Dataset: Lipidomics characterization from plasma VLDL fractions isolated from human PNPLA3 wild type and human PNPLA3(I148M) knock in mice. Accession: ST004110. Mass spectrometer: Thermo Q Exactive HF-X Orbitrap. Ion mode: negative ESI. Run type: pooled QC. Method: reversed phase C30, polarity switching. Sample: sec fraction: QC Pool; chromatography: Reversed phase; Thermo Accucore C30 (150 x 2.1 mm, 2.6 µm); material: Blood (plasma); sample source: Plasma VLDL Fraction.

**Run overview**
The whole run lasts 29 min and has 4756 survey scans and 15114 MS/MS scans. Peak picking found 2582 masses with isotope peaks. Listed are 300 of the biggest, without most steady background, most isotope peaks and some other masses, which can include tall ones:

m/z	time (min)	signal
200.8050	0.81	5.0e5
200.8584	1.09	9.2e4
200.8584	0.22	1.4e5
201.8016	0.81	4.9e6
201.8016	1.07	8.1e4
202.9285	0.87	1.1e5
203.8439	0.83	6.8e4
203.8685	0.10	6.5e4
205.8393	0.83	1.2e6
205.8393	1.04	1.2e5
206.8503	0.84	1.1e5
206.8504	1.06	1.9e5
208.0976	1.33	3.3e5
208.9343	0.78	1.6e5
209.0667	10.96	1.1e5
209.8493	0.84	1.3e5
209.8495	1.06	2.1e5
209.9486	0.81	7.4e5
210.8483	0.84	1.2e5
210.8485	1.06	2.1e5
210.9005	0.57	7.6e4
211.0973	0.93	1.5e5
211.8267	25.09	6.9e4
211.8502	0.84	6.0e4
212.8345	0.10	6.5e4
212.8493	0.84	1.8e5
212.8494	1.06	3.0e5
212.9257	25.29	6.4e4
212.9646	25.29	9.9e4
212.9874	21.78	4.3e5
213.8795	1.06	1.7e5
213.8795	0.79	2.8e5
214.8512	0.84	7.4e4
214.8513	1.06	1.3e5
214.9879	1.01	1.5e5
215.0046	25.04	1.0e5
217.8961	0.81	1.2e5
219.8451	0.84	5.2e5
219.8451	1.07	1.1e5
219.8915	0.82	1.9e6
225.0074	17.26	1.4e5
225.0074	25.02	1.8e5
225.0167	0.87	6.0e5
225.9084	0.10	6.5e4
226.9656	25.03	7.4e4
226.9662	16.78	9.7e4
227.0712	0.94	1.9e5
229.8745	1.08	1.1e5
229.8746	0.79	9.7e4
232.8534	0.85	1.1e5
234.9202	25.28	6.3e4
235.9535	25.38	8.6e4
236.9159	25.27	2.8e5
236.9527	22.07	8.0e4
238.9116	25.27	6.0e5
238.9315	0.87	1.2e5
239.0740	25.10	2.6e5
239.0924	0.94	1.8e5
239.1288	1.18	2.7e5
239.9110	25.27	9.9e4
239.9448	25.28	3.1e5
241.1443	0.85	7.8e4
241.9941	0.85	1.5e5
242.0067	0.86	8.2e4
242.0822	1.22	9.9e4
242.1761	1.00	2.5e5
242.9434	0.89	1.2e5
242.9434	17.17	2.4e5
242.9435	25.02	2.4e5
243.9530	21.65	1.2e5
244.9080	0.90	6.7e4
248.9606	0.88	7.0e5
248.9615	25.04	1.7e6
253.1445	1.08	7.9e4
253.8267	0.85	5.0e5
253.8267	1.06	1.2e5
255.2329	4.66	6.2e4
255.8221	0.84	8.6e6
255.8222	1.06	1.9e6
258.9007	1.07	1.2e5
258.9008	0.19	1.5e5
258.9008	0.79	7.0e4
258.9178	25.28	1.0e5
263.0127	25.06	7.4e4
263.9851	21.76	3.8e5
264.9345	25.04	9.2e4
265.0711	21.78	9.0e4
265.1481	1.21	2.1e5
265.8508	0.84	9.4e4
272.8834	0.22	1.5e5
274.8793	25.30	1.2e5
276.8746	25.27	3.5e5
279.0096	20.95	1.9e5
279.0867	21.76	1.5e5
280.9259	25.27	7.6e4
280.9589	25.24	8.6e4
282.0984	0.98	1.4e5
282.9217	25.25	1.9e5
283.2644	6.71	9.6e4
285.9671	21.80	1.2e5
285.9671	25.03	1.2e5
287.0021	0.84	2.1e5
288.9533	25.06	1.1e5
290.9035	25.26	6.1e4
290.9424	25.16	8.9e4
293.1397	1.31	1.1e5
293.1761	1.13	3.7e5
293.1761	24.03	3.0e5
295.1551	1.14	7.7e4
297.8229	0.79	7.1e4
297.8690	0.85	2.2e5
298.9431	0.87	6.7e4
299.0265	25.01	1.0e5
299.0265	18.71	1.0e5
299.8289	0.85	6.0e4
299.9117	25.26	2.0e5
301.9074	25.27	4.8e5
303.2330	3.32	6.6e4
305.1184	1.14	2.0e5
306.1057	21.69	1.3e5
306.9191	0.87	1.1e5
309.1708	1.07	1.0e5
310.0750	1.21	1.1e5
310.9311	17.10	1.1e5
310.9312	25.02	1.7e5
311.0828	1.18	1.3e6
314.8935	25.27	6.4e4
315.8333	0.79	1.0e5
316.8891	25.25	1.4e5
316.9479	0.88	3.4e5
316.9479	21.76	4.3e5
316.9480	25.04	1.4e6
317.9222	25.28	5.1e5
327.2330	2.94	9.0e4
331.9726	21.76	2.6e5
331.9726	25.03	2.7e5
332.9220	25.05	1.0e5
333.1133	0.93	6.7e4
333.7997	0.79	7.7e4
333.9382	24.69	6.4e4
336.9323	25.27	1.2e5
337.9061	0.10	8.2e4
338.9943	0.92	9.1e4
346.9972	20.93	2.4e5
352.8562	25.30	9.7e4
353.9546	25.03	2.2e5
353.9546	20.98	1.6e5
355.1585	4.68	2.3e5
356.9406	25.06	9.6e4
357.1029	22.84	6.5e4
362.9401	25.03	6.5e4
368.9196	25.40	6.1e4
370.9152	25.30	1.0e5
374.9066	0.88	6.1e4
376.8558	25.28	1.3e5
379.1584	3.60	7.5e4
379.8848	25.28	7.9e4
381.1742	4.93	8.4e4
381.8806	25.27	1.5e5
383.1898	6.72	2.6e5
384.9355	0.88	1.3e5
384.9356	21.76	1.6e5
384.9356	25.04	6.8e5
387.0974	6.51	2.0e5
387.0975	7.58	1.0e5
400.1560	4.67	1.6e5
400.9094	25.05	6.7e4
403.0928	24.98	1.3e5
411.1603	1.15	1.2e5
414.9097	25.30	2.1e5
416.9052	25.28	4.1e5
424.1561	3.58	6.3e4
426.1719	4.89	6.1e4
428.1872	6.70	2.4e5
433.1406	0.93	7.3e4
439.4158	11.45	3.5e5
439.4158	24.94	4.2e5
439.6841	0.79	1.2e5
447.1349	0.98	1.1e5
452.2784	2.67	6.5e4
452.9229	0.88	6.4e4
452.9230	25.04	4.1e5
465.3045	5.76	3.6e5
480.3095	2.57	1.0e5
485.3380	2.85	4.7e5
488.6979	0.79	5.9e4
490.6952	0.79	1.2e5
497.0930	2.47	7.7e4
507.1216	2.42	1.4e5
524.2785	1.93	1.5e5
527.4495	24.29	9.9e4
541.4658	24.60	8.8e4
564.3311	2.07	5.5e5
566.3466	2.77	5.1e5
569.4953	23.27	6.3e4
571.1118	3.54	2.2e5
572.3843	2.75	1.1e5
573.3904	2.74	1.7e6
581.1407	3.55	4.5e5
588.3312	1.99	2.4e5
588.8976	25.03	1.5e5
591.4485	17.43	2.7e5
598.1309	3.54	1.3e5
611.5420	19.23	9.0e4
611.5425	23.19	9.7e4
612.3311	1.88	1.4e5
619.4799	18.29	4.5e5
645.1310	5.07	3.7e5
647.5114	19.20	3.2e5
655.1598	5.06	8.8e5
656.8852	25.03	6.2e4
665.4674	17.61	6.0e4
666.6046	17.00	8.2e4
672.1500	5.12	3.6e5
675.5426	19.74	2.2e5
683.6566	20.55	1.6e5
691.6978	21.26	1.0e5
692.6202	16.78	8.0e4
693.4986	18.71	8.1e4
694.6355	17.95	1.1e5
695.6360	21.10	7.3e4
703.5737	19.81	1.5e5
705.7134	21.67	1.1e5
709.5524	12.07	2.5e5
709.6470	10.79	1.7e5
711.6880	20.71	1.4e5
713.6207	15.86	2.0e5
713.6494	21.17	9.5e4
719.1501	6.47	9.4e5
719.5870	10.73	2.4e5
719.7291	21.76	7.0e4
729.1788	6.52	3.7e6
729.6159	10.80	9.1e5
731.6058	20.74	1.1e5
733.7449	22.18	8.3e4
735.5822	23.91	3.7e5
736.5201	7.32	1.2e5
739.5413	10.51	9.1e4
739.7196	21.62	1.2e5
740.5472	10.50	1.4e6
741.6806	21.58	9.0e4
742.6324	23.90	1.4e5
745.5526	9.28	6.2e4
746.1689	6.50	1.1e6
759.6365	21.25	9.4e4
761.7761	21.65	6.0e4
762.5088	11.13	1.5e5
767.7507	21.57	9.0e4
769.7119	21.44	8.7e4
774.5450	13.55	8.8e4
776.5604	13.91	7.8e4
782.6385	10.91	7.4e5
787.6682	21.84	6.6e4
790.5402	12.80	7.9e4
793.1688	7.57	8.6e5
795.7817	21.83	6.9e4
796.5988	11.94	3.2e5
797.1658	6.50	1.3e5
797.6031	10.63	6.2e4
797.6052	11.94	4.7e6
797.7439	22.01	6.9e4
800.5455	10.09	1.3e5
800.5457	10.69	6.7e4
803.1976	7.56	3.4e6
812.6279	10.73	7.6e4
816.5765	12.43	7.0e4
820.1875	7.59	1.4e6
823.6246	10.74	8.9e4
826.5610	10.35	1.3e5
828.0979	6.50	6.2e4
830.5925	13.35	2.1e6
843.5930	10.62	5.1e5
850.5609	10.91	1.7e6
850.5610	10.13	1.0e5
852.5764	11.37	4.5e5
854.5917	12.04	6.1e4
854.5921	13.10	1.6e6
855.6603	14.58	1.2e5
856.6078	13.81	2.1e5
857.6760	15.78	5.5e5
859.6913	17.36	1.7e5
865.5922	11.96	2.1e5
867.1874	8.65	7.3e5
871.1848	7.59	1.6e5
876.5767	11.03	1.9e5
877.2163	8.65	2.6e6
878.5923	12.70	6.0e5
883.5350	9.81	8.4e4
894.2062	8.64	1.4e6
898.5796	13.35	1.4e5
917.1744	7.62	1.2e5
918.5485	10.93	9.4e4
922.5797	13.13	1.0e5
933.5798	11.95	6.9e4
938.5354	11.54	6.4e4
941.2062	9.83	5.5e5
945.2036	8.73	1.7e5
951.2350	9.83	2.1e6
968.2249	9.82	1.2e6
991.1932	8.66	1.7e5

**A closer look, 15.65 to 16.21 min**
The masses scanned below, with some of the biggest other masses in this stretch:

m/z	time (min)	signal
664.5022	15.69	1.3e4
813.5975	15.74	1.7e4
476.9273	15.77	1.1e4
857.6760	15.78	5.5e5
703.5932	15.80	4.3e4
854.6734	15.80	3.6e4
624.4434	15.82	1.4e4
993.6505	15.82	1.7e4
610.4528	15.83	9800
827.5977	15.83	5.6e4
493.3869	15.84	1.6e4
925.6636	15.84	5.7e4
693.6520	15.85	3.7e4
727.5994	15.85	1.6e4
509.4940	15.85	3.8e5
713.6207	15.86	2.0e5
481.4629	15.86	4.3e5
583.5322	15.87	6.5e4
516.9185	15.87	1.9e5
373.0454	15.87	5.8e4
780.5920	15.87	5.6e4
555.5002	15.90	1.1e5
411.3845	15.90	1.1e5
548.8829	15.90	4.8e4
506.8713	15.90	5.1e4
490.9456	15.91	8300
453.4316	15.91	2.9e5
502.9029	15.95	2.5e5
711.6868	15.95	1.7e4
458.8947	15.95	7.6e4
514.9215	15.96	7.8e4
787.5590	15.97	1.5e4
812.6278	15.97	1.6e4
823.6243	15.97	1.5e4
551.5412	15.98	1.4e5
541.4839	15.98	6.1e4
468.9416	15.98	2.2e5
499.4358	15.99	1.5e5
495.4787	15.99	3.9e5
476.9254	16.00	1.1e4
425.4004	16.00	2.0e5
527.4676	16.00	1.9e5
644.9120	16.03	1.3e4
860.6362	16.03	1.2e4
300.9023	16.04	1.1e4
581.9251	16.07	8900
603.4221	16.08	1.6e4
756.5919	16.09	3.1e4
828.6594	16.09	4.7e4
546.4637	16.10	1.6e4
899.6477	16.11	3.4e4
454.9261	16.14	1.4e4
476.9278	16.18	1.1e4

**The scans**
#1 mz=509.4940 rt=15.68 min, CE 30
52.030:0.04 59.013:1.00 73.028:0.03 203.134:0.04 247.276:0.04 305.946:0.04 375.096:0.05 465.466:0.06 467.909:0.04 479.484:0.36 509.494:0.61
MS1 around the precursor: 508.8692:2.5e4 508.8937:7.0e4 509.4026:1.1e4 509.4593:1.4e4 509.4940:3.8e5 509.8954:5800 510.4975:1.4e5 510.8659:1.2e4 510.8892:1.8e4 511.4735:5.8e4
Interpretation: Composition C33H65O3-; not identified further.

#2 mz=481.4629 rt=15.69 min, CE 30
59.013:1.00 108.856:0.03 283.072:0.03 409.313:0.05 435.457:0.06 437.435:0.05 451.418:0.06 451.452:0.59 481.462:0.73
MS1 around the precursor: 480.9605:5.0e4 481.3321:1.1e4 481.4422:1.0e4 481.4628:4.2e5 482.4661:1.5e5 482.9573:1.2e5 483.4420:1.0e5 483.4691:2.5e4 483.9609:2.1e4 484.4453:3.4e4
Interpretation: Composition C31H61O3-; not identified further.

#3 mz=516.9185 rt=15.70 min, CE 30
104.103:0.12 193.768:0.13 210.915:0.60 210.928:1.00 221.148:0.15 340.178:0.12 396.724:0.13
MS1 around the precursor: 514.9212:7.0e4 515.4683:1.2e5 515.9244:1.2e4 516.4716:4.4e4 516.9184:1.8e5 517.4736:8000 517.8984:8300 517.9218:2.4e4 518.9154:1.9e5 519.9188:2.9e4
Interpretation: Reads as inorganic or metal-containing ion. (p = 0.65)

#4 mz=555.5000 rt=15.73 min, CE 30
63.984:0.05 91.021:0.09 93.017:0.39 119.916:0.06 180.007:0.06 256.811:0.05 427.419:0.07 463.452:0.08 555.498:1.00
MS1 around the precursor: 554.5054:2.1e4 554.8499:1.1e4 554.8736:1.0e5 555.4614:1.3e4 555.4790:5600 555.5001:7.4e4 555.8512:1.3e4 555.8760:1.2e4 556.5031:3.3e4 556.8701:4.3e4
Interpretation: Ion formula probably C34H67O5-. This ion alone may not settle the call.

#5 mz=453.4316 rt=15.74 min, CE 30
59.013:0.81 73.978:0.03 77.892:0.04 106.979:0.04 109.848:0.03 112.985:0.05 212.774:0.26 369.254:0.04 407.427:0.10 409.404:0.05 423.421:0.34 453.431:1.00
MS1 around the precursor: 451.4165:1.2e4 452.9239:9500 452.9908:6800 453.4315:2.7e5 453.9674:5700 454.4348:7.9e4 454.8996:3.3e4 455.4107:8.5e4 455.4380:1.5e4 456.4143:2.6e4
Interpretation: Composition C29H57O3-; not identified further.

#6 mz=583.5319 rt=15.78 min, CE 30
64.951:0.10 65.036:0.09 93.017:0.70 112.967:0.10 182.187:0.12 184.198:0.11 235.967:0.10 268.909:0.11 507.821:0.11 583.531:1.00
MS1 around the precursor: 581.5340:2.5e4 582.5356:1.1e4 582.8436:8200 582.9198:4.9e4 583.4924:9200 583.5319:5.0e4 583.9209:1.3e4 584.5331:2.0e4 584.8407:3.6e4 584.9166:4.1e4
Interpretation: Ion formula probably C36H71O5-. This ion alone may not settle the call. Some main peaks are unassigned, so the spectrum may be mixed.

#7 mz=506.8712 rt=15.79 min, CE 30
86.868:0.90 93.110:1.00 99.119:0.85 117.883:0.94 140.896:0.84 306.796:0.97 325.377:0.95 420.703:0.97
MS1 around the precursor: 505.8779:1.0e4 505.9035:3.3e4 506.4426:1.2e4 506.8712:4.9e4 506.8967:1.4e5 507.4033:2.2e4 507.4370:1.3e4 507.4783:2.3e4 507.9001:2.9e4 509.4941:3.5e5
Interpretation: Reads as inorganic or metal-containing ion. (p = 0.65) The spectrum may be mixed.

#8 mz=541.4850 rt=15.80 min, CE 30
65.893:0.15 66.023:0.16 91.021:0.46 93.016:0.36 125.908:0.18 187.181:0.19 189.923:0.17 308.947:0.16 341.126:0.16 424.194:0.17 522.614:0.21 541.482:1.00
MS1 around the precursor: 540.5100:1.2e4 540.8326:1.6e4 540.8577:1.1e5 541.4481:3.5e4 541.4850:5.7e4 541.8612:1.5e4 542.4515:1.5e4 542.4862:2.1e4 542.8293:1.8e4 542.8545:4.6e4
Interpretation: Composition C33H65O5-; not identified further. This ion alone may not settle the call. Some main peaks are unassigned, so the spectrum may be mixed.

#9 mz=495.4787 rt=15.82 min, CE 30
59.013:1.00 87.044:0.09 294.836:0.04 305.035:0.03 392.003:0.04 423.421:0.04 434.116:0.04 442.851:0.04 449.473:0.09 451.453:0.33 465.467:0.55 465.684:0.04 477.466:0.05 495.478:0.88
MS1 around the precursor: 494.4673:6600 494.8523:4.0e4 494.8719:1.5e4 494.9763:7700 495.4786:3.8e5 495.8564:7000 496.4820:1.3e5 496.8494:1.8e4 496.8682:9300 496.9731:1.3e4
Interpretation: Composition C32H63O3-; not identified further.

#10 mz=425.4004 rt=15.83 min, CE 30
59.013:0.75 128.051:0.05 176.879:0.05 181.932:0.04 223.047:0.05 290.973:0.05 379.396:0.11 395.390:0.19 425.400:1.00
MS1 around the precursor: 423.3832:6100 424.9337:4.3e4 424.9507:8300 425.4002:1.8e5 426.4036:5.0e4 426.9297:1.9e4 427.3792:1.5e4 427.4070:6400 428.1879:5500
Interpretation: Composition C27H53O3-; not identified further. (p = 1.00). Likely class: Fatty Acyls.
Annotated peaks:
- m/z 59.013 C2H3O2-
- m/z 425.400 C27H53O3- precursor

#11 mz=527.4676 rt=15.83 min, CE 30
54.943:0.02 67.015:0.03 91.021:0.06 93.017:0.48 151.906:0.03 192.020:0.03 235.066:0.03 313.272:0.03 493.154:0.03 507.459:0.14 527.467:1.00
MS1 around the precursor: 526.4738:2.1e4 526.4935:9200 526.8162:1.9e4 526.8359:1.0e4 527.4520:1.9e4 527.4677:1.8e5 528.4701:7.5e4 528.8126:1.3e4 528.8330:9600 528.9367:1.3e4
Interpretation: Ion formula probably C32H63O5-. This ion alone may not settle the call.

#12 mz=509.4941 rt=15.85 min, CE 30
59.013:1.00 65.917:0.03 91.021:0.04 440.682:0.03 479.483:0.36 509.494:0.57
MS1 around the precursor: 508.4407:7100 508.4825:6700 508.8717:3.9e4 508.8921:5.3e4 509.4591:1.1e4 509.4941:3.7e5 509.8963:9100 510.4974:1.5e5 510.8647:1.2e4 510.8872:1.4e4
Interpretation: Ion formula probably C33H65O3-.

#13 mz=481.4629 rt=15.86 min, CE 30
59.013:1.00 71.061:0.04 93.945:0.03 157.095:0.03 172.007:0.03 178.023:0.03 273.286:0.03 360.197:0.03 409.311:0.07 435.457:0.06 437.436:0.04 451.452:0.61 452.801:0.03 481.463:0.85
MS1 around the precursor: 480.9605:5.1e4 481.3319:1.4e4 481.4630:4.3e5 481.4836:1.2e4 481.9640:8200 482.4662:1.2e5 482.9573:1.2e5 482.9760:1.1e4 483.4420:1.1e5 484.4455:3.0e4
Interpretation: Composition C31H61O3-; not identified further.

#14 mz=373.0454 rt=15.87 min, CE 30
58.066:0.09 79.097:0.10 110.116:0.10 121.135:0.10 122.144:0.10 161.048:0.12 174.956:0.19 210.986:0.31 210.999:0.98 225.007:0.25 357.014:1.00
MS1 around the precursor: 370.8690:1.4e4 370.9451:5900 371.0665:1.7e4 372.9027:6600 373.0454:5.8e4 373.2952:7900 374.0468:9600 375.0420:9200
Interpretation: Formula candidates: C14H18N2O4PS2-, score 0.14. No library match.

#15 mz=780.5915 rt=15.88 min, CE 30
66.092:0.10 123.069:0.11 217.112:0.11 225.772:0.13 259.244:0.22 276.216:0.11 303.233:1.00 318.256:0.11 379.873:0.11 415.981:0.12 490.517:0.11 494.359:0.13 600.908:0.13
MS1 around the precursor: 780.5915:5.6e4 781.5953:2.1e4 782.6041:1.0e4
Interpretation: C45H83NO7P-; most likely C45H84NO7P as [M-H]-. No structure assigned. (p = 0.74). Likely class: Glycerophospholipids.
Annotated peaks:
- m/z 123.069 C7H9NO-•
- m/z 259.244 C19H31-
- m/z 303.233 C20H31O2-
- m/z 494.359 C25H53NO6P-

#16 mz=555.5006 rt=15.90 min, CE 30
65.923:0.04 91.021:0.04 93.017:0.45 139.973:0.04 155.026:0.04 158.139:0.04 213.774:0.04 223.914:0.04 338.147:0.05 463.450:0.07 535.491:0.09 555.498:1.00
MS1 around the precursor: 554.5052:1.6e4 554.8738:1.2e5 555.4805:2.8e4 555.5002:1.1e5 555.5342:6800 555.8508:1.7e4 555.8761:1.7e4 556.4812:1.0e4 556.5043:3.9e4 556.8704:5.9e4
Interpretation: Ion formula probably C34H67O5-. This ion alone may not settle the call.

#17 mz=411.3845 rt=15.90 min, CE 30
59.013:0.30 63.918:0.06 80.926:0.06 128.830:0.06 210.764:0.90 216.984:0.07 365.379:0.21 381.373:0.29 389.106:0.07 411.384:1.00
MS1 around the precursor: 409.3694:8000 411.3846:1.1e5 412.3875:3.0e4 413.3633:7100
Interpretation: Ion formula probably C26H51O3-.

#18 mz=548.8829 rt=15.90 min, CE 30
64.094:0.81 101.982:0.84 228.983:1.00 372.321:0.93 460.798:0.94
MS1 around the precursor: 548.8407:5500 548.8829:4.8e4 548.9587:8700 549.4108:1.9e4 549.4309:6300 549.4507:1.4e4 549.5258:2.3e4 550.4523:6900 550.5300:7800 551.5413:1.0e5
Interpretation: Reads as inorganic or metal-containing ion. (p = 0.65)

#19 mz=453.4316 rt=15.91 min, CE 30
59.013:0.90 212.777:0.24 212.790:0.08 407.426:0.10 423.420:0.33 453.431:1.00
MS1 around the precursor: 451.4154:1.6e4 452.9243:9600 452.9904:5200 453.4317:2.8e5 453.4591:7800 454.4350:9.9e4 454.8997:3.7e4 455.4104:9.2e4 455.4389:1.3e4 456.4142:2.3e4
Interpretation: Composition C29H57O3-; not identified further.

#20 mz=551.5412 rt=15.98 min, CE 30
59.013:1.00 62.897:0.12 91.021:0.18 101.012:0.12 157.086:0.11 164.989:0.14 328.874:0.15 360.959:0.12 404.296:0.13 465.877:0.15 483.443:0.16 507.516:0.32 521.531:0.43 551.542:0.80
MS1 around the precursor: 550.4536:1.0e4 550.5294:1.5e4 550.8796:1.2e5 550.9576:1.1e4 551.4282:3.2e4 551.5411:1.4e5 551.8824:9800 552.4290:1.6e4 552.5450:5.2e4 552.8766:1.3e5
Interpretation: Composition C36H71O3-; not identified further.

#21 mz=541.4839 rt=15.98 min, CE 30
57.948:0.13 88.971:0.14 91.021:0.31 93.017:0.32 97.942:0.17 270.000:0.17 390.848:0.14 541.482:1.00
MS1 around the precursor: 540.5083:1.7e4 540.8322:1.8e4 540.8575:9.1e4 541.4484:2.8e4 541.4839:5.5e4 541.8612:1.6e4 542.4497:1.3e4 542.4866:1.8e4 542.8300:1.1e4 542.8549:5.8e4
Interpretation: Composition C33H65O5-; not identified further. This ion alone may not settle the call. Some main peaks are unassigned, so the spectrum may be mixed.

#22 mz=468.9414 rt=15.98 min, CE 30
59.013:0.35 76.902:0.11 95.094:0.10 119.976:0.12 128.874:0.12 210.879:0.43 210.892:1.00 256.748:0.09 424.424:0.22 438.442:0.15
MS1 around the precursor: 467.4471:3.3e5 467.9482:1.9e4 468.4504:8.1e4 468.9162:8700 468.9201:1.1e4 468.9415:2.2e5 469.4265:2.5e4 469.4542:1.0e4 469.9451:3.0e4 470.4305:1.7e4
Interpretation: Reads as inorganic or metal-containing ion. (p = 0.65)

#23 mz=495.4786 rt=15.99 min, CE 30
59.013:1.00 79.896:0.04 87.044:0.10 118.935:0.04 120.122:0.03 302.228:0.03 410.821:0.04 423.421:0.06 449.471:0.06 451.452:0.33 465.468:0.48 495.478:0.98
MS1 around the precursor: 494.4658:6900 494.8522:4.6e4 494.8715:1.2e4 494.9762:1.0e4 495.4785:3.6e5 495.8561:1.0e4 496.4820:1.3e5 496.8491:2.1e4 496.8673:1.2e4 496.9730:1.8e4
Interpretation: Composition C32H63O3-; not identified further.

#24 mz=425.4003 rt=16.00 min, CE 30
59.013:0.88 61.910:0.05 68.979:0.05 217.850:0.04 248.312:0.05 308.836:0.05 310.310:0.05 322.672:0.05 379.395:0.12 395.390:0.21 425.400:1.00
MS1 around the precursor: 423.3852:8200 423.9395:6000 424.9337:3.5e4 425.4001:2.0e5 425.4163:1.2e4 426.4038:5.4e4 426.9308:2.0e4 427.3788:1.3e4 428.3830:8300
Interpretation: Composition C27H53O3-; not identified further.

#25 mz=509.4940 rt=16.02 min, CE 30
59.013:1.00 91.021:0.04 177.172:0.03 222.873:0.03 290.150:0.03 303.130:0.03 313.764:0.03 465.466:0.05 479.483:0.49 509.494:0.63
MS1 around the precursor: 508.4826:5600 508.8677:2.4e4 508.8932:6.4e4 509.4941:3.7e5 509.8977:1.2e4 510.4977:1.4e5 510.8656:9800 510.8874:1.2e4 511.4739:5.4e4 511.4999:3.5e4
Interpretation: Ion formula probably C33H65O3-.

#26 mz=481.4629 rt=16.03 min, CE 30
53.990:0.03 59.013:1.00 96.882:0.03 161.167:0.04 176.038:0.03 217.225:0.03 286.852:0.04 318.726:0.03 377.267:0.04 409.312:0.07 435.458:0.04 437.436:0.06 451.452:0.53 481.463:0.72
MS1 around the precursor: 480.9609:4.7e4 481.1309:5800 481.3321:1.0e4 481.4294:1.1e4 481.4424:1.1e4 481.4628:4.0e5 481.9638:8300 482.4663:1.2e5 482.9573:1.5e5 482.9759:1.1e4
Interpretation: Composition C31H61O3-; not identified further. (p = 0.99).
Annotated peaks:
- m/z 59.013 C2H3O2-
- m/z 437.436 C29H57O2- loss of C2H4O
- m/z 451.452 C30H59O2- loss of CH2O
- m/z 481.463 C31H61O3- precursor

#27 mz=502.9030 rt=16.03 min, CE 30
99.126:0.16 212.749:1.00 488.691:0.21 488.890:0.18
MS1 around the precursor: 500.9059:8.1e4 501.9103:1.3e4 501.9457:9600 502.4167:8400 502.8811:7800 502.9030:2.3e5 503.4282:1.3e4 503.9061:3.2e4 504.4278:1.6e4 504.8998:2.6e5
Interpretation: Reads as inorganic or metal-containing ion. (p = 0.65)

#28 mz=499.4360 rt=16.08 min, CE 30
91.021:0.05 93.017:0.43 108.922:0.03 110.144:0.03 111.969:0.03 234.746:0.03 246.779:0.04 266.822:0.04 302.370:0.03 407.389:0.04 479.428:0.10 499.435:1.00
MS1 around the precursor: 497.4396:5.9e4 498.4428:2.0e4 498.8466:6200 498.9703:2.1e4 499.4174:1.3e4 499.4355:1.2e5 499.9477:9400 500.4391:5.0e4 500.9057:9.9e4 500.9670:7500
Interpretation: Ion formula probably C30H59O5-. This ion alone may not settle the call.

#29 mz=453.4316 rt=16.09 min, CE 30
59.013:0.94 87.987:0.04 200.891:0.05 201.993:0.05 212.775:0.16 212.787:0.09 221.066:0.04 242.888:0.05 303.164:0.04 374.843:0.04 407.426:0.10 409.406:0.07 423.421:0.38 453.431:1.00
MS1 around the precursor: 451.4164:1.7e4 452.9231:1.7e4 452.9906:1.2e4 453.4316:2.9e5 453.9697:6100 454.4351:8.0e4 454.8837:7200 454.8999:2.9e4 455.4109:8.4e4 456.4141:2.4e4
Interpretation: Composition C29H57O3-; not identified further.

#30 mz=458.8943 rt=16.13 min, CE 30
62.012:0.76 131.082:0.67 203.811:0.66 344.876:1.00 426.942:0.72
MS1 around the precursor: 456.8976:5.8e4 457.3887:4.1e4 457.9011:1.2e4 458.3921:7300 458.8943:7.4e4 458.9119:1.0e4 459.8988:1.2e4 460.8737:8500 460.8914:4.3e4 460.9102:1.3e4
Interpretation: Reads as inorganic or metal-containing ion. (p = 0.65)

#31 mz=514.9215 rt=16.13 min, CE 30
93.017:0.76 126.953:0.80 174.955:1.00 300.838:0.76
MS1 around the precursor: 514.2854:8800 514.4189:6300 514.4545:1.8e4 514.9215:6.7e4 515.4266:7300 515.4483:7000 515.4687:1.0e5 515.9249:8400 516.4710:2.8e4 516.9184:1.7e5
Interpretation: Reads as inorganic or metal-containing ion. (p = 0.65)

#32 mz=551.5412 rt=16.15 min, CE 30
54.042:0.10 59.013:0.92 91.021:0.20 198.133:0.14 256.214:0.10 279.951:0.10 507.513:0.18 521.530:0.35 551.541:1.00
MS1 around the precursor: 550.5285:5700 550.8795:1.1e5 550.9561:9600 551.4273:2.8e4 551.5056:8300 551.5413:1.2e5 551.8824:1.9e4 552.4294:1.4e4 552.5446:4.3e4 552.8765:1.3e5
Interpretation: Composition C36H71O3-; not identified further.

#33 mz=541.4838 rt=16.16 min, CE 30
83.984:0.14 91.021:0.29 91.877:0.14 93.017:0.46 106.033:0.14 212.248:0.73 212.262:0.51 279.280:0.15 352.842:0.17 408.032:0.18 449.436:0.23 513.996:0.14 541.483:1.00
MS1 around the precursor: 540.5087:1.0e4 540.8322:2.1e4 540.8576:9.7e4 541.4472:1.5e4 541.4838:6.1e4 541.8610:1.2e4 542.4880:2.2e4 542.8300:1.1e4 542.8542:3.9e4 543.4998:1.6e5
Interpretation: Composition C33H65O5-; not identified further. This ion alone may not settle the call. Some main peaks are unassigned, so the spectrum may be mixed.

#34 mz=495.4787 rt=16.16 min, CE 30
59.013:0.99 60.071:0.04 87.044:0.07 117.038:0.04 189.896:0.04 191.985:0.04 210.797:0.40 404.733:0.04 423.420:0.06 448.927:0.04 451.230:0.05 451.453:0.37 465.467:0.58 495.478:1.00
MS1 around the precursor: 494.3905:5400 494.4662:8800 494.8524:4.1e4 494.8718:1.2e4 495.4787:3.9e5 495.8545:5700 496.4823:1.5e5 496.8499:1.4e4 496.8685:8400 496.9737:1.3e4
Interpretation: Composition C32H63O3-; not identified further.

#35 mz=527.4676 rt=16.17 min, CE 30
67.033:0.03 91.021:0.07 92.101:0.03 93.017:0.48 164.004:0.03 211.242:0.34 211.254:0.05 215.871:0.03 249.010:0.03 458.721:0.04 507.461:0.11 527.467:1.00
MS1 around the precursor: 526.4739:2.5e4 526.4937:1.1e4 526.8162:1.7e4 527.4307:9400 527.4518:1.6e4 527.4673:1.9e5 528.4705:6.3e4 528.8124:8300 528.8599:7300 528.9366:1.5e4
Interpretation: Ion formula probably C32H63O5-. This ion alone may not settle the call.

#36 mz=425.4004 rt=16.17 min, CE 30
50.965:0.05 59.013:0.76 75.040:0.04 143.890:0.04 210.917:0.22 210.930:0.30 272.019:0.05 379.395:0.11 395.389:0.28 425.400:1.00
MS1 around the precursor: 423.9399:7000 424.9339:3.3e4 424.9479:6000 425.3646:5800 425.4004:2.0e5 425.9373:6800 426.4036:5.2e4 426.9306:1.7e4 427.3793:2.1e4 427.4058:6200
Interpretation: Composition C27H53O3-; not identified further.

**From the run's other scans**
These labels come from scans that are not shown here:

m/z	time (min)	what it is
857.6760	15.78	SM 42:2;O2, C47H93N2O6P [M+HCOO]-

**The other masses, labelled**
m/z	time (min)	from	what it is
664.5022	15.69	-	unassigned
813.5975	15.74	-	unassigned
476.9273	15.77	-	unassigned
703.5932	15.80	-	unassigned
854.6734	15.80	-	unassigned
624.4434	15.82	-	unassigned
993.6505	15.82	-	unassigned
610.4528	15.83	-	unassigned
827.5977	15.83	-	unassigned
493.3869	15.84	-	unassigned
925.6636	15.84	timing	probably [M+HCOO+HCOONa]- of the molecule that gives 857.6760 (SM 42:2;O2)
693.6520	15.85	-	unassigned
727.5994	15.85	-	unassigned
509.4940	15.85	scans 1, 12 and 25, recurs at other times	probably C33H65O3- (perhaps background, or a peak's tail)
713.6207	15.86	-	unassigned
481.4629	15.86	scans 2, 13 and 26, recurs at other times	probably C31H61O3- (perhaps background, or a peak's tail)
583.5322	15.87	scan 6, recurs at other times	tentatively C36H71O5- (the spectrum may be mixed) (perhaps background, or a peak's tail)
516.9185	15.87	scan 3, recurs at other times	probably an inorganic or metal-containing ion (perhaps background, or a peak's tail)
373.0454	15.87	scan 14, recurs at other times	unassigned (perhaps background, or a peak's tail)
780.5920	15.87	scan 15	probably C45H84NO7P [M-H]-
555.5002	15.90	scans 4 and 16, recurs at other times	tentatively C34H67O5- (perhaps background, or a peak's tail)
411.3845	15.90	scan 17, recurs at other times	tentatively C26H51O3- (perhaps background, or a peak's tail)
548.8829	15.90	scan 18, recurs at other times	probably an inorganic or metal-containing ion (perhaps background, or a peak's tail)
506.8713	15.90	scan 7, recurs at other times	probably an inorganic or metal-containing ion (perhaps background, or a peak's tail)
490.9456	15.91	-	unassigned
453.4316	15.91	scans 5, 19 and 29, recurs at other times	probably C29H57O3- (perhaps background, or a peak's tail)
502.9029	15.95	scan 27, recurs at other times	probably an inorganic or metal-containing ion (perhaps background, or a peak's tail)
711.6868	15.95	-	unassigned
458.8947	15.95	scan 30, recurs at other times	probably an inorganic or metal-containing ion (perhaps background, or a peak's tail)
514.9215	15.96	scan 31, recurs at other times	probably an inorganic or metal-containing ion (perhaps background, or a peak's tail)
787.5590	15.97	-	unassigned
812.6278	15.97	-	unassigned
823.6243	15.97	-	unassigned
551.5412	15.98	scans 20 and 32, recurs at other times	probably C36H71O3- (perhaps background, or a peak's tail)
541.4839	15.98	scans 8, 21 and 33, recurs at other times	probably C33H65O5- (the spectrum may be mixed) (perhaps background, or a peak's tail)
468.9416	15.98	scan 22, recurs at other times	probably an inorganic or metal-containing ion (perhaps background, or a peak's tail)
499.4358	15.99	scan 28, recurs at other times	tentatively C30H59O5- (perhaps background, or a peak's tail)
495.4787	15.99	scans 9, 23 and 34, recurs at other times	probably C32H63O3- (perhaps background, or a peak's tail)
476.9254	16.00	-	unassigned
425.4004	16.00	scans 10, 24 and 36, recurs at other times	C27H53O3- (perhaps background, or a peak's tail)
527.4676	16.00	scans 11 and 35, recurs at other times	tentatively C32H63O5- (perhaps background, or a peak's tail)
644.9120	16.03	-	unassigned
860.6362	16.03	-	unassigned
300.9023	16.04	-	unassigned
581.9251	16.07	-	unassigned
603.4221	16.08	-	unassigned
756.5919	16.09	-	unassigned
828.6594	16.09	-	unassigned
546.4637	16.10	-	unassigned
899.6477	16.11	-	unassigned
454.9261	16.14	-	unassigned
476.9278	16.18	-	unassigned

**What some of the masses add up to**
- At 15.78 min, 2 masses probably come from one molecule, SM 42:2;O2 (C47H93N2O6P): 857.6760 [M+HCOO]- and 925.6636 [M+HCOO+HCOONa]-.